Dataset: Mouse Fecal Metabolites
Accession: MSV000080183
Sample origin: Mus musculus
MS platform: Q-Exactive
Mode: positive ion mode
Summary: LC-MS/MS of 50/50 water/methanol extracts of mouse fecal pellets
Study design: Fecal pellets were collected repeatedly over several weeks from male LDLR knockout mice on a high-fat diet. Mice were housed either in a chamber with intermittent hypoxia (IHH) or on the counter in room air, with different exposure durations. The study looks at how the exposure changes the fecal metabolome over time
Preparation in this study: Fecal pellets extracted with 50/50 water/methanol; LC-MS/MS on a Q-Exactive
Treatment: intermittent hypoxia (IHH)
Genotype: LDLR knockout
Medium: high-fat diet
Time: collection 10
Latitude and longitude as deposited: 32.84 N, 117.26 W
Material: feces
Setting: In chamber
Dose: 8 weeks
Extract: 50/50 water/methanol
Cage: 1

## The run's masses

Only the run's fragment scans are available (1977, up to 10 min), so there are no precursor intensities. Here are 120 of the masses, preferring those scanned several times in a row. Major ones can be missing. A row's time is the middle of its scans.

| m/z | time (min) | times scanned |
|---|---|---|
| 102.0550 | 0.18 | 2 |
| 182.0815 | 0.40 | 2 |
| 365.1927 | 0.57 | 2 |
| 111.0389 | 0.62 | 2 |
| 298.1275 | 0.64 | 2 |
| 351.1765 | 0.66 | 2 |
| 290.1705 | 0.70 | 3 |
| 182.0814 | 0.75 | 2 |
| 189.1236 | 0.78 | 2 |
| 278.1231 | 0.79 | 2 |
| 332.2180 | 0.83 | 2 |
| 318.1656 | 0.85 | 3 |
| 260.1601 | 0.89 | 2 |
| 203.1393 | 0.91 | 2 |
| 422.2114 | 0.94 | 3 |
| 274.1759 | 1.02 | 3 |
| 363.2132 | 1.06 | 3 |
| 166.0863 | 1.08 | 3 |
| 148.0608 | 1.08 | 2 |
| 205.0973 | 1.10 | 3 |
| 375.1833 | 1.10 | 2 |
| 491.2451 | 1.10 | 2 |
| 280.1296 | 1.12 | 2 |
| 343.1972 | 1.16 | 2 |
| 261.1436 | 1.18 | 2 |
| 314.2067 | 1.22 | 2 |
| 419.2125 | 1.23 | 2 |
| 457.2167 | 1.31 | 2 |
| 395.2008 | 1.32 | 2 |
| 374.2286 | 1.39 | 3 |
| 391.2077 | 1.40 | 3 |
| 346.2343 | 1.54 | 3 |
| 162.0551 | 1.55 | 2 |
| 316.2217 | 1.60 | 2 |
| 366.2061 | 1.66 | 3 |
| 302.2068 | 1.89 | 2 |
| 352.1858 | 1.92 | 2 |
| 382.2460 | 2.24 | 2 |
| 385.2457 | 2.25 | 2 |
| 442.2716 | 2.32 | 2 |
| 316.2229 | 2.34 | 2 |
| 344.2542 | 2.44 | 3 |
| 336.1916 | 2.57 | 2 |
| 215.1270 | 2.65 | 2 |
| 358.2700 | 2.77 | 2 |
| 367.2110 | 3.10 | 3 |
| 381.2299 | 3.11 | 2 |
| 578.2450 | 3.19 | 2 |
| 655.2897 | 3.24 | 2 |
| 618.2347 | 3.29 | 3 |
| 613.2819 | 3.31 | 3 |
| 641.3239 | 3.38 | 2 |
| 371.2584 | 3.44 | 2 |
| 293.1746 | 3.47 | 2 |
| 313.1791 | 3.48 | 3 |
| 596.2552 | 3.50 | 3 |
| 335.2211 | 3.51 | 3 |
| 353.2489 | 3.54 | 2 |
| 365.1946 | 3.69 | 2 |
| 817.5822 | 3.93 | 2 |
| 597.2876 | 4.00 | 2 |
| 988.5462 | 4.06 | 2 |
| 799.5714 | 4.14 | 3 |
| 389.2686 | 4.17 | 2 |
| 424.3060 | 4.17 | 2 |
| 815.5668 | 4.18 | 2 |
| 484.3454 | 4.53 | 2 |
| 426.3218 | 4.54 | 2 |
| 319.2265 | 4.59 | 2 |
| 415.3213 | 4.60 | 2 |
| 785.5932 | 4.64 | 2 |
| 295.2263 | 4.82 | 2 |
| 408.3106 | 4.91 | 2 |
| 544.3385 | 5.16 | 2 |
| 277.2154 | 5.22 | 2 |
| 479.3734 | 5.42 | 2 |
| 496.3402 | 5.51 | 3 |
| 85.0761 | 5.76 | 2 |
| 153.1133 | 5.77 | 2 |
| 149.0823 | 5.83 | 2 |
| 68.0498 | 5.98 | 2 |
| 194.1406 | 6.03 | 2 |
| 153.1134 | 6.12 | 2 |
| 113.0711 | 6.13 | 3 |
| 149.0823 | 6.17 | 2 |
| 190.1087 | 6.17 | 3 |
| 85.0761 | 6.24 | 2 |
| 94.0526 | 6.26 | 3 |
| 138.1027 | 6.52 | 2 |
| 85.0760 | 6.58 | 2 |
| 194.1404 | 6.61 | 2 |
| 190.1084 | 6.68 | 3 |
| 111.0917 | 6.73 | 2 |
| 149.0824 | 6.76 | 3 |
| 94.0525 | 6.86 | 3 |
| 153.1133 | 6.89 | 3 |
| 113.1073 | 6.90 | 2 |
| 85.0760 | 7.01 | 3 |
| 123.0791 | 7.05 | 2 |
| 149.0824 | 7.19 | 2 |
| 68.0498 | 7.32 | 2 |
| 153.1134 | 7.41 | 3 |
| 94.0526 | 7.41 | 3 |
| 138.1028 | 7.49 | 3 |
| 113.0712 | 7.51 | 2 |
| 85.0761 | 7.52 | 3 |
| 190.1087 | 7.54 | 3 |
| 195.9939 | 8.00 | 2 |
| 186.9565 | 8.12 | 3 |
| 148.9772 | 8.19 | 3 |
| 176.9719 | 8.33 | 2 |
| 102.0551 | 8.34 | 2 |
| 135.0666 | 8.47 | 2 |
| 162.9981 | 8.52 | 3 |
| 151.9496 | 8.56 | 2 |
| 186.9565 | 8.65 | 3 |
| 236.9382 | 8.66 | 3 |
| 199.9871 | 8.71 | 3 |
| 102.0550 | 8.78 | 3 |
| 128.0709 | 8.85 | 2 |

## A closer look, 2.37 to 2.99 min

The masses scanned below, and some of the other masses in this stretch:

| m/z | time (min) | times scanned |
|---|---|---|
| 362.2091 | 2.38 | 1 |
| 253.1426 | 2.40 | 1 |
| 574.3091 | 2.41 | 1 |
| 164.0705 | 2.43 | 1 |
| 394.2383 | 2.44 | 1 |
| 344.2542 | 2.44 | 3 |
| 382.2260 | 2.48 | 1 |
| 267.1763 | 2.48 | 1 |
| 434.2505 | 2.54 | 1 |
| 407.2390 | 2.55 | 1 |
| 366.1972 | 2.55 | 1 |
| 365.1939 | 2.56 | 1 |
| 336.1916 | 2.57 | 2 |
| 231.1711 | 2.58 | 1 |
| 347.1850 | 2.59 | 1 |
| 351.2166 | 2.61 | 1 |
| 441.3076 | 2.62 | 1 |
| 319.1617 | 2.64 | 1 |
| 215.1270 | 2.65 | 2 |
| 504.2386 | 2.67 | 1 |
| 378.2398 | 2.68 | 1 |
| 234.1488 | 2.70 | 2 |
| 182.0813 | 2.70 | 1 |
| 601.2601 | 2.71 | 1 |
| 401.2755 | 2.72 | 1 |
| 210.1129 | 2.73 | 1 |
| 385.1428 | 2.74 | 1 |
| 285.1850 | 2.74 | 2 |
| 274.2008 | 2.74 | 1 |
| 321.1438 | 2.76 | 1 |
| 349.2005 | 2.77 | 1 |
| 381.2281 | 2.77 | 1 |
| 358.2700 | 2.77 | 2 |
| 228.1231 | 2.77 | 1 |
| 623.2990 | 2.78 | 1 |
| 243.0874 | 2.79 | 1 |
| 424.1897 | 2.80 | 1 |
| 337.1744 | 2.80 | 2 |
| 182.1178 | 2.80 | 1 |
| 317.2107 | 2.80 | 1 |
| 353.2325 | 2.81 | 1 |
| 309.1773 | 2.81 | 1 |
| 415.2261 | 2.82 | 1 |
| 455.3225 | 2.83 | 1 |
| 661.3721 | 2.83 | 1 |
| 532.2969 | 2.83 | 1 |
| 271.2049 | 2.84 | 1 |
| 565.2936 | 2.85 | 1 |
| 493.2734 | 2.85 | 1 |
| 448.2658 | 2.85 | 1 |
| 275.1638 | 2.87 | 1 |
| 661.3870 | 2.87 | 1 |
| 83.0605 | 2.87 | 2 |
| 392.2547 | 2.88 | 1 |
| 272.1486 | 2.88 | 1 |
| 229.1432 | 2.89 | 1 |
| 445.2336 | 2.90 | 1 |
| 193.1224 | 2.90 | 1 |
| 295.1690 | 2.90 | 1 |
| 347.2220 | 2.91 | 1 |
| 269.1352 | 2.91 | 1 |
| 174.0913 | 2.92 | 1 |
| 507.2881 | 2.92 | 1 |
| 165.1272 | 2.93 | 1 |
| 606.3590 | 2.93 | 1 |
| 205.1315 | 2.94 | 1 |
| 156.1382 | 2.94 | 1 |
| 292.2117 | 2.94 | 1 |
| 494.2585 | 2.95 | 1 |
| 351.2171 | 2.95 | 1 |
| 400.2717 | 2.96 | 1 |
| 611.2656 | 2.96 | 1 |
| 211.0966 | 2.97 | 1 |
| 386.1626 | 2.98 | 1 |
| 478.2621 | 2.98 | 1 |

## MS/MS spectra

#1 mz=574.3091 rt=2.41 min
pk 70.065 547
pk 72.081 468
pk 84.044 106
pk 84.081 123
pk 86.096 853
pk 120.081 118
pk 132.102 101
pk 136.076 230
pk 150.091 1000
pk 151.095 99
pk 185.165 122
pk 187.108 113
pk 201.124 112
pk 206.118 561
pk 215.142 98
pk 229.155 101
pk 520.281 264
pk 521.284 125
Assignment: Small ions: 136.076 C8H10NO+, 120.081 C8H10N+, 86.096 C5H12N+, 84.081 C5H10N+, 84.044 C4H6NO+, 72.081 C4H10N+, 70.065 C4H8N+.

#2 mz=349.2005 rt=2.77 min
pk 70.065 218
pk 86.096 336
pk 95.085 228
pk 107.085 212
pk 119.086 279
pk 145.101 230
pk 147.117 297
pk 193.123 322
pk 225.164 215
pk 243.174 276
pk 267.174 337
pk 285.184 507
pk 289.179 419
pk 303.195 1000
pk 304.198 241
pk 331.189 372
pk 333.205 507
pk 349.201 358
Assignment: Precursor loses H2O to 331.189, CH2O2 to 303.195, C2H4O2 to 289.179, CH2O2 + H2O to 285.184. Small ions: 147.117 C11H15+, 145.101 C11H13+, 119.086 C9H11+, 107.085 C8H11+, 95.085 C7H11+, 86.096 C5H12N+, 70.065 C4H8N+.

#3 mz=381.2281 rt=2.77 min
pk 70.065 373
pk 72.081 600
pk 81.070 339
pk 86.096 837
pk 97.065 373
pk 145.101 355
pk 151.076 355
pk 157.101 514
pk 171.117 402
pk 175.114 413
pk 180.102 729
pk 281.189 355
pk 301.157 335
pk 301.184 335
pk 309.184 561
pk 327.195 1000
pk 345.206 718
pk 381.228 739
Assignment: Precursor loses 2 H2O to 345.206. Small ions: 171.117 C13H15+, 157.101 C12H13+, 145.101 C11H13+, 86.096 C5H12N+, 81.070 C6H9+, 72.081 C4H10N+, 70.065 C4H8N+. Formula candidates: C22H29N4O2+, score 0.47.

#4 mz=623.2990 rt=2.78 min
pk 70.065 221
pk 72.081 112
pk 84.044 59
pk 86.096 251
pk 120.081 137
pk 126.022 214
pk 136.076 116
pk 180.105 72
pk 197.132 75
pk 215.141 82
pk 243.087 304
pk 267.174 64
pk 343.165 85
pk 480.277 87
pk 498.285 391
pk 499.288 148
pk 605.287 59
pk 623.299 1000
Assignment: Precursor loses H2O to 605.287. Small ions: 136.076 C8H10NO+, 120.081 C8H10N+, 86.096 C5H12N+, 84.044 C4H6NO+, 72.081 C4H10N+, 70.065 C4H8N+. Formula candidates: C31H47N2O9S+, score 0.47.

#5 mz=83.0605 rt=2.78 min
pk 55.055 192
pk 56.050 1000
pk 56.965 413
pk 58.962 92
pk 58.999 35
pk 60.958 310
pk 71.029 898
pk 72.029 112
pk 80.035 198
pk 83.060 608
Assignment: Composition C4H7N2+; not identified further. A better scan would help confirm this.

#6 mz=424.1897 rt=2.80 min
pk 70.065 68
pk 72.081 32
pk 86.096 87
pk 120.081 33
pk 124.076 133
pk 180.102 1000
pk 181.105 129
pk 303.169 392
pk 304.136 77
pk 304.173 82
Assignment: Formula candidates: C20H30N3O5S+, score 0.70. If right, neutral C20H29N3O5S, [M+H]+. Assuming C20H30N3O5S+: assigned product ions: 304.136 C17H22NO2S+, 303.169 C17H23N2O3+, 180.102 C10H14NO2+, 124.076 C7H10NO+, 86.096 C5H12N+, 70.065 C4H8N+.

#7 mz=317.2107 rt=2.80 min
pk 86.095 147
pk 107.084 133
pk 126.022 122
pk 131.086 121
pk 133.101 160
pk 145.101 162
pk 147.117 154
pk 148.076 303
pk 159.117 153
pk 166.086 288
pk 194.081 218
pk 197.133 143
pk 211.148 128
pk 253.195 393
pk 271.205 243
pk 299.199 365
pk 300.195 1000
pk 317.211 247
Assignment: Precursor loses H2O to 299.199, CH2O2 to 271.205, CH2O2 + H2O to 253.195. Small ions: 159.117 C12H15+, 147.117 C11H15+, 145.101 C11H13+, 133.101 C10H13+, 131.086 C10H11+.

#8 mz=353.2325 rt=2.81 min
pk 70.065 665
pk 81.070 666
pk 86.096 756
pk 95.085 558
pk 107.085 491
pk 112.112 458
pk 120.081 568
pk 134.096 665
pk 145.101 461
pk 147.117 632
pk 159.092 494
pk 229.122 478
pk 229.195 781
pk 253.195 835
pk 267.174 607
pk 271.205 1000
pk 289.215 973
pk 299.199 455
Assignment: Precursor loses CH2O2 + H2O to 289.215. Small ions: 159.092 C10H11N2+, 147.117 C11H15+, 145.101 C11H13+, 134.096 C9H12N+, 120.081 C8H10N+, 112.112 C7H14N+, 107.085 C8H11+, 95.085 C7H11+, 86.096 C5H12N+, 81.070 C6H9+, 70.065 C4H8N+. Formula candidates: C21H29N4O+, score 0.08.

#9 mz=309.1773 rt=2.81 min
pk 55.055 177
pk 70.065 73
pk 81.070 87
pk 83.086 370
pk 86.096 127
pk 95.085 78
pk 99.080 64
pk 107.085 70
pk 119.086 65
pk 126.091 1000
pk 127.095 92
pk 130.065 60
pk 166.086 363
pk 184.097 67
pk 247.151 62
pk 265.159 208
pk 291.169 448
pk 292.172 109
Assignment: Ion formula probably C14H26N2NaO4+. The call may need more than this one scan.
Fragment ions:
291.169: C14H24N2NaO3+ (loss of H2O)
184.097: C9H14NO3+
166.086: C9H12NO2+
130.065: C9H8N+
126.091: C7H12NO+
119.086: C9H11+
107.085: C8H11+
99.080: C6H11O+
95.085: C7H11+
86.096: C5H12N+
83.086: C6H11+
81.070: C6H9+
70.065: C4H8N+
55.055: C4H7+

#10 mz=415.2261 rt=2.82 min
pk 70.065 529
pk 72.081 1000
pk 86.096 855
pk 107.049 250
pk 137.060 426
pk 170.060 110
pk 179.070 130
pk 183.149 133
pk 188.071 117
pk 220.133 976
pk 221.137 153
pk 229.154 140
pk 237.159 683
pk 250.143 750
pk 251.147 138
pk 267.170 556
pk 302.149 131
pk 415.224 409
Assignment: Small ions: 86.096 C5H12N+, 72.081 C4H10N+, 70.065 C4H8N+. Formula candidates: C20H35N2O5S+, score 0.33.

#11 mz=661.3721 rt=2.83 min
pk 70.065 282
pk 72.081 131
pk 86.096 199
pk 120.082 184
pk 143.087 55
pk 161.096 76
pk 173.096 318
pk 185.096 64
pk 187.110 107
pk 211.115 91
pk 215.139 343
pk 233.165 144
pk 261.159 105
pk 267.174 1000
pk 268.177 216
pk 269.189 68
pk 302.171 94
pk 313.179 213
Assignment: Small ions: 86.096 C5H12N+, 72.081 C4H10N+, 70.065 C4H8N+.

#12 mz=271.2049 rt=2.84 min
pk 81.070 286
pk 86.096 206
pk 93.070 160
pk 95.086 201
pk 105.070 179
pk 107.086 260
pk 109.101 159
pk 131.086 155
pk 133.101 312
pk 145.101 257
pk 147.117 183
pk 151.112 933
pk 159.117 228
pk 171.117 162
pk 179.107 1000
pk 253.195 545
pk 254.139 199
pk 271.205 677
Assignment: Precursor loses H2O to 253.195. Small ions: 171.117 C13H15+, 159.117 C12H15+, 147.117 C11H15+, 145.101 C11H13+, 133.101 C10H13+, 131.086 C10H11+, 109.101 C8H13+, 107.086 C8H11+, 105.070 C8H9+, 95.086 C7H11+, 93.070 C7H9+, 81.070 C6H9+.

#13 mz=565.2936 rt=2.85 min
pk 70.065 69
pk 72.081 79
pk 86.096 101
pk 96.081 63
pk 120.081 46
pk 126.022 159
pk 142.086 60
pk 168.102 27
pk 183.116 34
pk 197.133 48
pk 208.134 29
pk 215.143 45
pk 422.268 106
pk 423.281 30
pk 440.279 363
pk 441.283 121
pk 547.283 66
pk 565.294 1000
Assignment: Precursor loses H2O to 547.283. Small ions: 120.081 C8H10N+, 96.081 C6H10N+, 86.096 C5H12N+, 72.081 C4H10N+, 70.065 C4H8N+. Formula candidates: C29H45N2O7S+, score 0.36.

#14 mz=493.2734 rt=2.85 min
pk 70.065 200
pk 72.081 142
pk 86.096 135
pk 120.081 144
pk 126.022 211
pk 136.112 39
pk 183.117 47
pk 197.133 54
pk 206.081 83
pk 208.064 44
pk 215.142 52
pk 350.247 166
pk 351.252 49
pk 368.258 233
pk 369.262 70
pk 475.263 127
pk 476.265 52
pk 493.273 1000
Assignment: Precursor loses H2O to 475.263. Formula candidates: C26H41N2O5S+, score 0.77. Assuming C26H41N2O5S+: fragment formulas: 475.263 C26H39N2O4S+, 368.258 C24H34NO2+, 350.247 C24H32NO+, 215.142 C15H19O+, 208.064 C7H14NO4S+, 206.081 C11H12NO3+, 197.133 C15H17+, 183.117 C14H15+, 136.112 C9H14N+, 126.022 C2H8NO3S+, 120.081 C8H10N+, 86.096 C5H12N+, 72.081 C4H10N+, 70.065 C4H8N+.

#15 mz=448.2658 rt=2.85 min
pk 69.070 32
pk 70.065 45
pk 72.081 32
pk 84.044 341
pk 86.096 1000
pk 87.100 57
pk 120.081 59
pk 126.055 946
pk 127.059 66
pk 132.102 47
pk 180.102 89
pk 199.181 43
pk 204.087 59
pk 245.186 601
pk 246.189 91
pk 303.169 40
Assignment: Precursor loses C8H13NO5 to 245.186. Small ions: 120.081 C8H10N+, 86.096 C5H12N+, 84.044 C4H6NO+. Formula candidates: C20H38N3O8+, score 0.19.

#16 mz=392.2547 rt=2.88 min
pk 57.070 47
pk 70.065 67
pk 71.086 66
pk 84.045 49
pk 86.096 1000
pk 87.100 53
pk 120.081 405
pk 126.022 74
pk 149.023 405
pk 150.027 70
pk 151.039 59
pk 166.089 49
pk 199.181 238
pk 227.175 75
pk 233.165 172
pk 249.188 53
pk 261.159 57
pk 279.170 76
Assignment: C21H34N3O4+; most likely C21H33N3O4 as [M+H]+. No structure assigned.
Structure candidates for C21H33N3O4 [M+H]+, most likely first:
Ile-Phe-Ile, CCC(C)C(N)C(=O)NC(Cc1ccccc1)C(=O)NC(C(=O)O)C(C)CC, p=0.09
Leu-Phe-Ile, CCC(C)C(NC(=O)C(Cc1ccccc1)NC(=O)C(N)CC(C)C)C(=O)O, p=0.07
Leu-Phe-Leu, CC(C)CC(N)C(=O)NC(Cc1ccccc1)C(=O)NC(CC(C)C)C(=O)O, p=0.05
Ile-Phe-Leu, CCC(C)C(N)C(=O)NC(Cc1ccccc1)C(=O)NC(CC(C)C)C(=O)O, p=0.03
not listed, p=0.76
Fragment ions:
279.170: C15H23N2O3+
261.159: C15H21N2O2+
233.165: C14H21N2O+
227.175: C12H23N2O2+
199.181: C11H23N2O+
151.039: C8H7O3+
149.023: C8H5O3+
120.081: C8H10N+
86.096: C5H12N+
84.045: C4H6NO+
71.086: C5H11+
70.065: C4H8N+
57.070: C4H9+

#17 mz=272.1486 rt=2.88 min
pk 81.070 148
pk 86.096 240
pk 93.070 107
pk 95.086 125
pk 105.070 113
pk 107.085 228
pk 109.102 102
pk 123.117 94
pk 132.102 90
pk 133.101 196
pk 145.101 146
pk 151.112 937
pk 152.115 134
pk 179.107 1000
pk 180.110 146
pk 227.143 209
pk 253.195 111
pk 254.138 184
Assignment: C13H22NO5+; most likely C13H21NO5 as [M+H]+. No structure assigned.
Fragment ions:
254.138: C13H20NO4+ (loss of H2O)
179.107: C11H15O2+ (loss of C2H7NO3)
151.112: C10H15O+
145.101: C11H13+
133.101: C10H13+
132.102: C6H14NO2+
123.117: C9H15+
107.085: C8H11+
105.070: C8H9+
95.086: C7H11+
93.070: C7H9+
86.096: C5H12N+
81.070: C6H9+

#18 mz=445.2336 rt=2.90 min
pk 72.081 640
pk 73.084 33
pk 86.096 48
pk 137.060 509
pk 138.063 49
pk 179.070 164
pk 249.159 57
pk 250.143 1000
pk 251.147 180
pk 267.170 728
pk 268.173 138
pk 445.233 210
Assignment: [M+H]+ of C24H32N2O6; best candidate, uncertain: JBIR-94, COc1cc(CCC(=O)NCCCCNC(=O)CCc2ccc(O)c(OC)c2)ccc1O.
Structure candidates for C24H32N2O6 [M+H]+, most likely first:
JBIR-94, COc1cc(CCC(=O)NCCCCNC(=O)CCc2ccc(O)c(OC)c2)ccc1O, p=0.70
not listed, p=0.30
Fragment ions:
445.233: C24H33N2O6+ precursor
267.170: C14H23N2O3+
250.143: C14H20NO3+
249.159: C14H21N2O2+
179.070: C10H11O3+
137.060: C8H9O2+
86.096: C5H12N+
72.081: C4H10N+

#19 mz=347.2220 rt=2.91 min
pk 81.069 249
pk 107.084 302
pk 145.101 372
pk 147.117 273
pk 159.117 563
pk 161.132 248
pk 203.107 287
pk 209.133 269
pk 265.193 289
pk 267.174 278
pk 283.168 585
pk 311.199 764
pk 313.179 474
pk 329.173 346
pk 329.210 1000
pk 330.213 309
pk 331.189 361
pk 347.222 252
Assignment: C21H31O4+; most likely C21H30O4 as [M+H]+. No structure assigned.
Fragment ions:
347.222: C21H31O4+ precursor
331.189: C20H27O4+ (loss of CH4)
329.210: C21H29O3+ (loss of H2O)
313.179: C20H25O3+
311.199: C21H27O2+ (loss of 2 H2O)
267.174: C19H23O+
203.107: C13H15O2+
161.132: C12H17+
159.117: C12H15+
147.117: C11H15+
145.101: C11H13+

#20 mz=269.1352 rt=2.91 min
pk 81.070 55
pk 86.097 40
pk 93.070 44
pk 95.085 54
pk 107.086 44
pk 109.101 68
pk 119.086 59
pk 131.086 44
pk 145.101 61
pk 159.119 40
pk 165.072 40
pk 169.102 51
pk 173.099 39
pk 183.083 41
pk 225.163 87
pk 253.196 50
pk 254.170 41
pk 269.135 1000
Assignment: Small ions: 169.102 C13H13+, 145.101 C11H13+, 131.086 C10H11+, 119.086 C9H11+, 109.101 C8H13+, 107.086 C8H11+, 95.085 C7H11+, 93.070 C7H9+, 81.070 C6H9+.

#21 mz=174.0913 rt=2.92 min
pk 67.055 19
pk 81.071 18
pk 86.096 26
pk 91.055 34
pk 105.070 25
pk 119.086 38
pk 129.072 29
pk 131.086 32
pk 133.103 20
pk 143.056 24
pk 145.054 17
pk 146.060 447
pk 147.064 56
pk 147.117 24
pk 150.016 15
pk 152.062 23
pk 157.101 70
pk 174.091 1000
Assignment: C11H12NO+; most likely C11H11NO as [M+H]+. No structure assigned.
Fragment ions:
174.091: C11H12NO+ precursor
146.060: C9H8NO+ (loss of C2H4)
131.086: C10H11+ (loss of HNCO)
119.086: C9H11+ (loss of C2HNO)
105.070: C8H9+ (loss of C3H3NO)
91.055: C7H7+ (loss of C4H5NO)
67.055: C5H7+

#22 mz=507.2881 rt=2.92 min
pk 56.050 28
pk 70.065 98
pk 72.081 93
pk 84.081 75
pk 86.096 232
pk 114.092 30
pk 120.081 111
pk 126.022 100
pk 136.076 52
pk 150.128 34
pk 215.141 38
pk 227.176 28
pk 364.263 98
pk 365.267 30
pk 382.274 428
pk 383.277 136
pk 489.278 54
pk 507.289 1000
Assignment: Precursor loses H2O to 489.278. Formula candidates: C27H43N2O5S+, score 0.63. Assuming C27H43N2O5S+: assigned ions: 489.278 C27H41N2O4S+, 382.274 C25H36NO2+, 364.263 C25H34NO+, 227.176 C12H23N2O2+, 150.128 C10H16N+, 136.076 C8H10NO+, 126.022 C2H8NO3S+, 120.081 C8H10N+, 114.092 C6H12NO+, 86.096 C5H12N+, 84.081 C5H10N+, 72.081 C4H10N+, 70.065 C4H8N+, 56.050 C3H6N+.

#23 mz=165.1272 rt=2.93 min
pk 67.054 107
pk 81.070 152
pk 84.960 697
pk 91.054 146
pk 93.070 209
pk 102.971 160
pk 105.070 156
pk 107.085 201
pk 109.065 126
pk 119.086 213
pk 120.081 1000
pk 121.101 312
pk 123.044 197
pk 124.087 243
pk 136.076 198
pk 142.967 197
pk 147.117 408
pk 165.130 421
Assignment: Precursor loses H2O to 147.117, C2H6O to 119.086, C4H8 to 109.065. Small ions: 147.117 C11H15+, 121.101 C9H13+, 120.081 C8H10N+, 119.086 C9H11+, 109.065 C7H9O+, 107.085 C8H11+, 105.070 C8H9+, 93.070 C7H9+, 91.054 C7H7+, 81.070 C6H9+, 67.054 C5H7+.

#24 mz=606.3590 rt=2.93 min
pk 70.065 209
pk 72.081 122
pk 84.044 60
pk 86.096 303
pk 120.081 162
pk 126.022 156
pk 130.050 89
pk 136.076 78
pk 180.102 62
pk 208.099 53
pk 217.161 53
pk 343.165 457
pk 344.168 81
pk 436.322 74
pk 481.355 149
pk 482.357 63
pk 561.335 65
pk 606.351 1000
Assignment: Small ions: 136.076 C8H10NO+, 130.050 C5H8NO3+, 120.081 C8H10N+, 86.096 C5H12N+, 84.044 C4H6NO+, 72.081 C4H10N+, 70.065 C4H8N+.

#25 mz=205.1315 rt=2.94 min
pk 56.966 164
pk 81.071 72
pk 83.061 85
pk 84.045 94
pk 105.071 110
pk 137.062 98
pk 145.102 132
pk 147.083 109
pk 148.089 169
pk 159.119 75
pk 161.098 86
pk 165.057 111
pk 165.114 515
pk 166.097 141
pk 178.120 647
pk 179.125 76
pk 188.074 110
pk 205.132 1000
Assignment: Ion formula probably C10H18N2NaO+. A better scan would help confirm this.

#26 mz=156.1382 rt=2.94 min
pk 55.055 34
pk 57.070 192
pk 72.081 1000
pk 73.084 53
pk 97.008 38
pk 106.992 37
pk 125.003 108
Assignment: C9H18NO+; most likely C9H17NO as [M+H]+. No structure assigned.
Fragment ions:
72.081: C4H10N+ (loss of C5H8O)
57.070: C4H9+ (loss of C5H9NO)

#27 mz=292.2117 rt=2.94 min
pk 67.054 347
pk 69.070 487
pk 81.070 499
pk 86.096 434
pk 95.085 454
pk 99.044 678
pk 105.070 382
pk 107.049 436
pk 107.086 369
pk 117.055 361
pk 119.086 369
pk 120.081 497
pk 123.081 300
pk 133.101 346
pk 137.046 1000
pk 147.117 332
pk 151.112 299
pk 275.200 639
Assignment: Ion formula probably C14H30NO5+. Another ion of the same compound would help confirm this.
Fragment ions:
151.112: C10H15O+
147.117: C11H15+
133.101: C10H13+
123.081: C8H11O+
120.081: C8H10N+
119.086: C9H11+
117.055: C5H9O3+
107.086: C8H11+
107.049: C7H7O+
105.070: C8H9+
99.044: C5H7O2+
95.085: C7H11+
86.096: C5H12N+
81.070: C6H9+
69.070: C5H9+
67.054: C5H7+

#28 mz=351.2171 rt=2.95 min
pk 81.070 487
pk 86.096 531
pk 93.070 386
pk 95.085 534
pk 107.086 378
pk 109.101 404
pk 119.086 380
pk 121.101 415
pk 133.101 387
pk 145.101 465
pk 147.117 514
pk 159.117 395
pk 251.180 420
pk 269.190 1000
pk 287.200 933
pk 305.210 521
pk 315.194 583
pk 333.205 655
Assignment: Small ions: 159.117 C12H15+, 147.117 C11H15+, 145.101 C11H13+, 133.101 C10H13+, 121.101 C9H13+, 119.086 C9H11+, 109.101 C8H13+, 107.086 C8H11+, 95.085 C7H11+, 93.070 C7H9+, 86.096 C5H12N+, 81.070 C6H9+.

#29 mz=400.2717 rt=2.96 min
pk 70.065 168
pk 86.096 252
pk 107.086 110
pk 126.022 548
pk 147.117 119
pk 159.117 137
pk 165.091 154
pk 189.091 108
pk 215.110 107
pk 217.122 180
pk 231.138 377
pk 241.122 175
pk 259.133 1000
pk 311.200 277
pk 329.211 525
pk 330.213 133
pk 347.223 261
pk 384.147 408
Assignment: Ion formula probably C21H38NO6+. A better scan would help confirm this. Much of the strong signal is not assigned to this ion.

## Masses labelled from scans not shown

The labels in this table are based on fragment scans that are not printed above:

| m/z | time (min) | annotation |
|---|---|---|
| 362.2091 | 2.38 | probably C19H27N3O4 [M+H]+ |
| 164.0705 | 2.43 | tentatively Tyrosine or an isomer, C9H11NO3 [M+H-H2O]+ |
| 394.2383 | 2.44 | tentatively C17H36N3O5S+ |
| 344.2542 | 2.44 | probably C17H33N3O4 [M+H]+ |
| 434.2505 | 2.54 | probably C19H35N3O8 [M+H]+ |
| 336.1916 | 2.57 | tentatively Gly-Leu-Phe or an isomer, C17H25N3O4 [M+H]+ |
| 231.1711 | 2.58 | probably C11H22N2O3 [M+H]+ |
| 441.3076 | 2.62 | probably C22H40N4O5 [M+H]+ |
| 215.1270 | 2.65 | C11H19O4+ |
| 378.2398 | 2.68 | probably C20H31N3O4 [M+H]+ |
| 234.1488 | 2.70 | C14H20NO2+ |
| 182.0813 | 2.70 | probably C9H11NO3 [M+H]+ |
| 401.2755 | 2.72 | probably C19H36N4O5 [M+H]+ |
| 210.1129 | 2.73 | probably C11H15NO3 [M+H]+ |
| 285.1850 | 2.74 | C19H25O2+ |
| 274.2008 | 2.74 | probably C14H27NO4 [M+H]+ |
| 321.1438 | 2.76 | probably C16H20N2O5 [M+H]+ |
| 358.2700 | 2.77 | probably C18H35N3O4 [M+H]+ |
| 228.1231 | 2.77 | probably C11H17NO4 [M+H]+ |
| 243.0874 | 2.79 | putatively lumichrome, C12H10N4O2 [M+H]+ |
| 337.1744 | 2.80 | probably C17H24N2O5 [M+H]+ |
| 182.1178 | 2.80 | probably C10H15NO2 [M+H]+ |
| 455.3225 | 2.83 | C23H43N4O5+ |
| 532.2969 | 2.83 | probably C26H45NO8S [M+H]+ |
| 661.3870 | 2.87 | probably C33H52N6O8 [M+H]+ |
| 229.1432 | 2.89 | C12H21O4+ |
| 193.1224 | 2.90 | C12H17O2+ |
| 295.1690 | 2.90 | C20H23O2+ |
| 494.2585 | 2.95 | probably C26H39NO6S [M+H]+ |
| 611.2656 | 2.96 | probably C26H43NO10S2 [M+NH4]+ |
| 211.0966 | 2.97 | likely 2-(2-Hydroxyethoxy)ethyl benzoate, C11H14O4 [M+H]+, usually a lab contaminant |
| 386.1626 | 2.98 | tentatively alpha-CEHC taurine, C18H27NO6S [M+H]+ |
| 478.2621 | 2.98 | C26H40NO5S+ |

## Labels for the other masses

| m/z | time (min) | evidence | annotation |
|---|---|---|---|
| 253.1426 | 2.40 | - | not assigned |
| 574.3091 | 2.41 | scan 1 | not assigned |
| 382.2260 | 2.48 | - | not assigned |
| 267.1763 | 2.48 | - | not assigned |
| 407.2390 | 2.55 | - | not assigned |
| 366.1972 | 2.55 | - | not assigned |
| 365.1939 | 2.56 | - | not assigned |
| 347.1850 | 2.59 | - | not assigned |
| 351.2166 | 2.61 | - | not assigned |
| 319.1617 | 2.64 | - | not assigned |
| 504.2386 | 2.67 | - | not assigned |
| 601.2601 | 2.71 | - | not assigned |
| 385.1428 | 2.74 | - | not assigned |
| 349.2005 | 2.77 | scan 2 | not assigned |
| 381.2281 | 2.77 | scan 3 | not assigned |
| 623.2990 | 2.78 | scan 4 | not assigned |
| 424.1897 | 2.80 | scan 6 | not assigned |
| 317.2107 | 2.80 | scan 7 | not assigned |
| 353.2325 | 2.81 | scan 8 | not assigned |
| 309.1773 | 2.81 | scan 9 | tentatively C14H26N2NaO4+ |
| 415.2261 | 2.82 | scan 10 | not assigned |
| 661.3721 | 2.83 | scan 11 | not assigned |
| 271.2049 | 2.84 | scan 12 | not assigned |
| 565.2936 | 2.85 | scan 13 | not assigned |
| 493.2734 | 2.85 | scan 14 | not assigned |
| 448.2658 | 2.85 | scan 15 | not assigned |
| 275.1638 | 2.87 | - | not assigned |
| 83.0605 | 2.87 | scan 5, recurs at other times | probably C4H7N2+ (perhaps background, or a peak's tail) |
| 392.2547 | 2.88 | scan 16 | probably C21H33N3O4 [M+H]+ |
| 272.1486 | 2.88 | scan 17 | probably C13H21NO5 [M+H]+ |
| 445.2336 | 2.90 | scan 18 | tentatively JBIR-94, C24H32N2O6 [M+H]+ |
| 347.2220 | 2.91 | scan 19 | probably C21H30O4 [M+H]+ |
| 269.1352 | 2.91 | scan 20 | not assigned |
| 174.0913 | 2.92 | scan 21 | probably C11H11NO [M+H]+ |
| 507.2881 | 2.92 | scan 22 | not assigned |
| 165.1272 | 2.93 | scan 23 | not assigned |
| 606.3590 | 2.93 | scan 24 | not assigned |
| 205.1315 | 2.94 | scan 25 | tentatively C10H18N2NaO+ |
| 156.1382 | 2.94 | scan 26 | probably C9H17NO [M+H]+ |
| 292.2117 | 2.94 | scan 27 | tentatively C14H30NO5+ |
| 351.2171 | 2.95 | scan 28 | not assigned |
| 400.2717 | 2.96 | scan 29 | tentatively C21H38NO6+ (the spectrum may be mixed) |